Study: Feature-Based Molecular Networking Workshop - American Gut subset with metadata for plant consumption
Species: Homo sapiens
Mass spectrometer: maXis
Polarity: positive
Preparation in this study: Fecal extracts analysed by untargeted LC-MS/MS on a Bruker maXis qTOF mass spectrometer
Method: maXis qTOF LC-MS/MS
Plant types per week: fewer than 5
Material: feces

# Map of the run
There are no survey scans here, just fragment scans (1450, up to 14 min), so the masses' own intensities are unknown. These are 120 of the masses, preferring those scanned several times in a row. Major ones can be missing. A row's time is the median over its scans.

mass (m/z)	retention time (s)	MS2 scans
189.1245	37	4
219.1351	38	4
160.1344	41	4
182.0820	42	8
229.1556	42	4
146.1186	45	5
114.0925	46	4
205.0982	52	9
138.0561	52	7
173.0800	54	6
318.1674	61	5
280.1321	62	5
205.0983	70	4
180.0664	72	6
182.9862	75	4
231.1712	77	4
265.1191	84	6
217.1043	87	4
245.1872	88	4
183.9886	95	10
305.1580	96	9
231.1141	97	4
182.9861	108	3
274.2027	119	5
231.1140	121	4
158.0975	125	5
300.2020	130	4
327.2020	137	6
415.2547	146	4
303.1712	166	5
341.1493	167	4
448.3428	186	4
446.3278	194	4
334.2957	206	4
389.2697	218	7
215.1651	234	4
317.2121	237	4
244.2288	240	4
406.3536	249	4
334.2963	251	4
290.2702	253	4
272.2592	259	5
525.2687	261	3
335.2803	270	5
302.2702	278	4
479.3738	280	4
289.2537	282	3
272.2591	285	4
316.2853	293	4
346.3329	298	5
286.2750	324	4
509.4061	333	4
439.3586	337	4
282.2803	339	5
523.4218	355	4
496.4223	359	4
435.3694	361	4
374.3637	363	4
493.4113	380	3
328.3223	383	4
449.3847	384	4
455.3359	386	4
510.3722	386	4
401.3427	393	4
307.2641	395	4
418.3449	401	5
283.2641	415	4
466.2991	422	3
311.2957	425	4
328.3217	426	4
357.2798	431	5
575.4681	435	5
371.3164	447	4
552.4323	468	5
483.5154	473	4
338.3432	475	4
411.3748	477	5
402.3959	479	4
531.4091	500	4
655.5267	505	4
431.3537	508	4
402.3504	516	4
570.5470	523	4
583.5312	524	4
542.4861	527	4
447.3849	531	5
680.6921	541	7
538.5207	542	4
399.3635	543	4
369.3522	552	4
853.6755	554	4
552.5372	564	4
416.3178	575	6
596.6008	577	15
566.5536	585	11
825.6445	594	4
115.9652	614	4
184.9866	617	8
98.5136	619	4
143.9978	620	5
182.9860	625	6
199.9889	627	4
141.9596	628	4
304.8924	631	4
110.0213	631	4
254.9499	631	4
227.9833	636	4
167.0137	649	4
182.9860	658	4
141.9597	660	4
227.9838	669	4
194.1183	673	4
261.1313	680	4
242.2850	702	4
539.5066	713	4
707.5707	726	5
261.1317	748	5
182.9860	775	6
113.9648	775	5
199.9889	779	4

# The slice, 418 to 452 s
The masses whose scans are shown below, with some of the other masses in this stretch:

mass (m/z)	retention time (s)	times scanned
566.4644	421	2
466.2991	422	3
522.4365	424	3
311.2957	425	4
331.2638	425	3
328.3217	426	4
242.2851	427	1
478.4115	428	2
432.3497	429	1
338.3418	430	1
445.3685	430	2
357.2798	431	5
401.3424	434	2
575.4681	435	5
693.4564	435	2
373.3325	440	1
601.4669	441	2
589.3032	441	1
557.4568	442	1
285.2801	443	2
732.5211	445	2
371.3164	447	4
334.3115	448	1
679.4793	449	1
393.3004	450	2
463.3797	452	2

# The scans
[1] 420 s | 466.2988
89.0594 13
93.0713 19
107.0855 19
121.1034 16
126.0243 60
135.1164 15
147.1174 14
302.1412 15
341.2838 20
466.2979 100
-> By mass alone: 147.1174 C11H15+, 107.0855 C8H11+, 93.0713 C7H9+, 89.0594 C4H9O2+. Commonly read as 89.0594 (polyethylene glycol unit), though other structures fit. No formula scored well. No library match.

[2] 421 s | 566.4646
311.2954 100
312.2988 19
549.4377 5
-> Likely CCCCCCCCCCCCCCCCCC(=O)OCCOCCOCCOCCOCCOCCO or a close isomer (C30H60O8, [M+NH4]+). Estimated probability 0.72.

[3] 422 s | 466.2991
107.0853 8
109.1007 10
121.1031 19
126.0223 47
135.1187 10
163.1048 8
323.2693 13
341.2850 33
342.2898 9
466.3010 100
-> The ion is C26H44NO4S+.

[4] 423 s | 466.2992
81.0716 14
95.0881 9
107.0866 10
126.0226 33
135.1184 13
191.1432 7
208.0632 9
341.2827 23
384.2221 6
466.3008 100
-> The ion is C26H44NO4S+.

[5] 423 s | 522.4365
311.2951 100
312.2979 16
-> The ion is C28H60NO7+. Some main peaks are unassigned, so the spectrum may be mixed.

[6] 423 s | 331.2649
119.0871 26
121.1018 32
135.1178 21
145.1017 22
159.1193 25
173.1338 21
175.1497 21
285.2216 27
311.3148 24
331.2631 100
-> The ion is C22H35O2+. A better scan would help confirm this.

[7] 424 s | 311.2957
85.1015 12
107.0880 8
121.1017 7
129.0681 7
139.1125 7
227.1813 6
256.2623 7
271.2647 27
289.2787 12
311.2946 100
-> The ion is C20H39O2+.

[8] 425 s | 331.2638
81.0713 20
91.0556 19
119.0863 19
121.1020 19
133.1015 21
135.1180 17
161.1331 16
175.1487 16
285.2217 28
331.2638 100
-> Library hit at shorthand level: FA 20:5 ethyl ester | C22H34O2 | [M+H]+. Double-bond position and branching are not determined.

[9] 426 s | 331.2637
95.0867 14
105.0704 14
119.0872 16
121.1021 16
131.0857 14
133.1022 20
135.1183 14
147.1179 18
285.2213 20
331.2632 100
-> The ion is C22H35O2+. Estimated probability 1.00. Likely class: Fatty Acyls.

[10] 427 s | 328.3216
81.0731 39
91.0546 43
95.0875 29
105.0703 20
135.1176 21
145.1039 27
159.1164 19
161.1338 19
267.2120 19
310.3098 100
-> Ion formula probably C20H42NO2+.

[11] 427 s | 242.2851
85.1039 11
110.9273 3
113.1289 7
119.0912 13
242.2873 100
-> The ion is C16H36N+.

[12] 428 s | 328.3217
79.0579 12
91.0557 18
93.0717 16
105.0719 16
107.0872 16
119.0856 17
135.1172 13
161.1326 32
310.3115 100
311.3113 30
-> The ion is C20H42NO2+. Estimated probability 0.99.

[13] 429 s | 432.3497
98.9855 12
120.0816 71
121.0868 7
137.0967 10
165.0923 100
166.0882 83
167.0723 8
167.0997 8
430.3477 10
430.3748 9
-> [M+H]+ of C27H45NO3: N-Stearoyl phenylalanine, CCCCCCCCCCCCCCCCCC(=O)NC(Cc1ccccc1)C(=O)O, or an isomer much like it. Estimated probability 0.92.

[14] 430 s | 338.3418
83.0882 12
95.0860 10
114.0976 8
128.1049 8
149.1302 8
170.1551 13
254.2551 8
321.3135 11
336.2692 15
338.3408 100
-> By mass alone: 170.1551 C10H20NO+, 95.0860 C7H11+. No formula scored well. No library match.

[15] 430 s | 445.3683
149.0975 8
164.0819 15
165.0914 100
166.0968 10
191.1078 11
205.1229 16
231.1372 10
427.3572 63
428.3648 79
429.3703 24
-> C29H49O3+; most likely C29H48O3 as [M+H]+. No structure assigned. Estimated probability 0.85. Likely class: Prenol lipids.
Structure candidates for C29H48O3 [M+H]+, most likely first: Cc1c(C)c2c(c(C)c1O)CC(=O)C(C)(CCCC(C)CCCC(C)CCCC(C)C)O2 (0.04); Cc1c(C)c2c(c(C)c1O)CCC(C)(CCCC(C)CCCC(C)CCCC(C)C=O)O2 (in silico) (0.03); Cc1c(C)c2c(c(C)c1O)CCC(C)(CCCC(C)CCCC(C)CCCC1(C)CO1)O2 (in silico) (0.03); something else (0.90)

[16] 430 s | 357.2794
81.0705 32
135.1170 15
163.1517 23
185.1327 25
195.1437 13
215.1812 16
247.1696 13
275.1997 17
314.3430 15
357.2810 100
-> The ion is C24H37O2+.

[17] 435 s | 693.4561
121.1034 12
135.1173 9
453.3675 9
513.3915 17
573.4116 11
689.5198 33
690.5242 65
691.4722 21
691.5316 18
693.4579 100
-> Neutral losses: C6H12O6 to 513.3915. By mass alone: 135.1173 C10H15+. No formula scored well. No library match.

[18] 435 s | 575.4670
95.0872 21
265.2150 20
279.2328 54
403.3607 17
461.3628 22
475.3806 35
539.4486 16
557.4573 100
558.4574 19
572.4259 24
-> Neutral losses: H2O to 557.4573, 2 H2O to 539.4486. Ion formula probably C36H63O5+. Estimated probability 0.84.

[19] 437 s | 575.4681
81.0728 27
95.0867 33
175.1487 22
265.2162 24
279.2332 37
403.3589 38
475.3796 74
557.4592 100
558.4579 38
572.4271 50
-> Neutral losses: H2O to 557.4592. Ion formula probably C36H63O5+. Estimated probability 0.87.

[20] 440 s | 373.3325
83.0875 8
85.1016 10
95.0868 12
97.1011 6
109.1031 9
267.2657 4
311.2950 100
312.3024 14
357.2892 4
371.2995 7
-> By mass alone: 97.1011 C7H13+, 95.0868 C7H11+, 85.1016 C6H13+. Candidate ion formulas, none certain: C22H45O4+, score 0.66. The first would be C22H44O4 as [M+H]+. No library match.

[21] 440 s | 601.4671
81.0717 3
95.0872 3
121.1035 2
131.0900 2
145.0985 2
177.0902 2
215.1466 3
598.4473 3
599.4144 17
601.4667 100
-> No formula scored well. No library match.

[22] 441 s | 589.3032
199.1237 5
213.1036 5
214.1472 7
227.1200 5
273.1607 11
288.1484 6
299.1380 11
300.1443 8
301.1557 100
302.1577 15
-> Ion formula probably C33H41N4O6+. Estimated probability 0.78.

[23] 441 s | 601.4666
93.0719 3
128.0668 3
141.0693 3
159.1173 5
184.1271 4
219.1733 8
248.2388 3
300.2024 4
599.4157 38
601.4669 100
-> By mass alone: 159.1173 C12H15+. No formula scored well. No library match.

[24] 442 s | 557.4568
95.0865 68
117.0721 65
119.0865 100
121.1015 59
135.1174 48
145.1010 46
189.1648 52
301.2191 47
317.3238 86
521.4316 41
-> Ion formula probably C36H61O4+.

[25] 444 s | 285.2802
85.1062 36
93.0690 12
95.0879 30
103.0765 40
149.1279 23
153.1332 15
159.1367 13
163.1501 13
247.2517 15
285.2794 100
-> The ion is C18H37O2+.

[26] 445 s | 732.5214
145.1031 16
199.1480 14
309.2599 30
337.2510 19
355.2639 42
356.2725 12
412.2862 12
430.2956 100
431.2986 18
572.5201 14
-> C46H70NO6+; most likely C46H69NO6 as [M+H]+. No structure assigned. Estimated probability 0.90.
Structure candidates for C46H69NO6 [M+H]+, most likely first: CCC=CCC=CCC=CCC=CCC=CCCCC(=O)OC1CCC2(C)C(CCC3C2CC(=O)C2(C)C(C(C)CCC(=O)NCC(=O)O)CCC32)C1 (in silico) (0.20); something else (0.80)

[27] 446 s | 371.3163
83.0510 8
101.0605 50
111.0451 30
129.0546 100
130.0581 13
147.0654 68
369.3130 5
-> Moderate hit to Di(2-ethylhexyl) adipate, CCCCC(CC)COC(=O)CCCCC(=O)OCC(CC)CCCC; C22H42O4 as [M+H]+. The formula is firmer than the structure.

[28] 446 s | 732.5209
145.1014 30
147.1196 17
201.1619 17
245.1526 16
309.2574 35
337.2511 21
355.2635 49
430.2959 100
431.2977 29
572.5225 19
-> C46H70NO6+; most likely C46H69NO6 as [M+H]+. No structure assigned. Estimated probability 0.90.
Structure candidates for C46H69NO6 [M+H]+, most likely first: CCC=CCC=CCC=CCC=CCC=CCCCC(=O)OC1CCC2(C)C(CCC3C2CC(=O)C2(C)C(C(C)CCC(=O)NCC(=O)O)CCC32)C1 (in silico) (0.20); something else (0.80)

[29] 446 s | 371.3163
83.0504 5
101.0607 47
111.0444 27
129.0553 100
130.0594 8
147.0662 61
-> Formula C22H42O4, ion [M+H]+. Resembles Di(2-ethylhexyl) adipate (CCCCC(CC)COC(=O)CCCCC(=O)OCC(CC)CCCC) but not peak for peak; possibly an isomer.

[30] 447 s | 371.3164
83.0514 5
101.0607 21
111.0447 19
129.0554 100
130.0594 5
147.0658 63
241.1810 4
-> Neutral formula C22H42O4 ([M+H]+); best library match Di(2-ethylhexyl) adipate, SMILES CCC(CCCC)COC(=O)CCCCC(=O)OCC(CC)CCCC.

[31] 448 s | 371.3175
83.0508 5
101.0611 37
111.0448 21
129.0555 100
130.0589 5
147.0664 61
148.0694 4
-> Putatively Di(2-ethylhexyl) adipate (C22H42O4, [M+H]+): CCCCC(CC)COC(=O)CCCCC(=O)OCC(CC)CCCC

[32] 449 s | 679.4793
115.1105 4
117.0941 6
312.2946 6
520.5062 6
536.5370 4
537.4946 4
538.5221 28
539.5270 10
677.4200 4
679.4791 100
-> No formula scored well. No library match.

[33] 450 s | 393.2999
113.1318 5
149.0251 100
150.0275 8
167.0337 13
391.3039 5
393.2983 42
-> Appears at about the same time as scan 30, and together they fit one molecule, C22H42O4, as [M+H]+ there and [M+Na]+ here. Without that clue: Ion formula probably C24H41O4+. A better scan would help confirm this. Estimated probability 0.87.

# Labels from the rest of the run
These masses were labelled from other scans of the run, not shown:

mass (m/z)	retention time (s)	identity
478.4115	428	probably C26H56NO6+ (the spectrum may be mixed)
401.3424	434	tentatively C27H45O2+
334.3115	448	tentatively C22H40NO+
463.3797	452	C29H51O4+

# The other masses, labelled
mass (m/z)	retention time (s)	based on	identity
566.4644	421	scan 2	likely CCCCCCCCCCCCCCCCCC(=O)OCCOCCOCCOCCOCCOCCO or an isomer, C30H60O8 [M+NH4]+, usually a lab contaminant
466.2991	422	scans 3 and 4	probably C26H44NO4S+
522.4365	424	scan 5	probably C28H60NO7+ (the spectrum may be mixed)
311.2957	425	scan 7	probably C20H39O2+
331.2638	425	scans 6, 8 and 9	putatively FA 20:5 ethyl ester, C22H34O2 [M+H]+
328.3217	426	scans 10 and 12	tentatively C20H42NO2+
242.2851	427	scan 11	probably C16H36N+
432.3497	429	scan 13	N-Stearoyl phenylalanine or an isomer, C27H45NO3 [M+H]+
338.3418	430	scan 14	unassigned
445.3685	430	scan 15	probably C29H48O3 [M+H]+
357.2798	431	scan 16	probably C24H37O2+
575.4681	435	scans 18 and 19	tentatively C36H63O5+
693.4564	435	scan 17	unassigned
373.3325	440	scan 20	unassigned
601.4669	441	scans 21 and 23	unassigned
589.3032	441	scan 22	tentatively C33H41N4O6+
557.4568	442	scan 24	tentatively C36H61O4+
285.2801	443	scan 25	probably C18H37O2+
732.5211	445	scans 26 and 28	probably C46H69NO6 [M+H]+
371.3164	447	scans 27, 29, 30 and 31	putatively Di(2-ethylhexyl) adipate, C22H42O4 [M+H]+, usually a lab contaminant
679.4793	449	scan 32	unassigned
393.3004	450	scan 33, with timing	tentatively C24H41O4+, though it may just be [M+Na]+ of the molecule that gives 371.3164 (putatively Di(2-ethylhexyl) adipate), usually a lab contaminant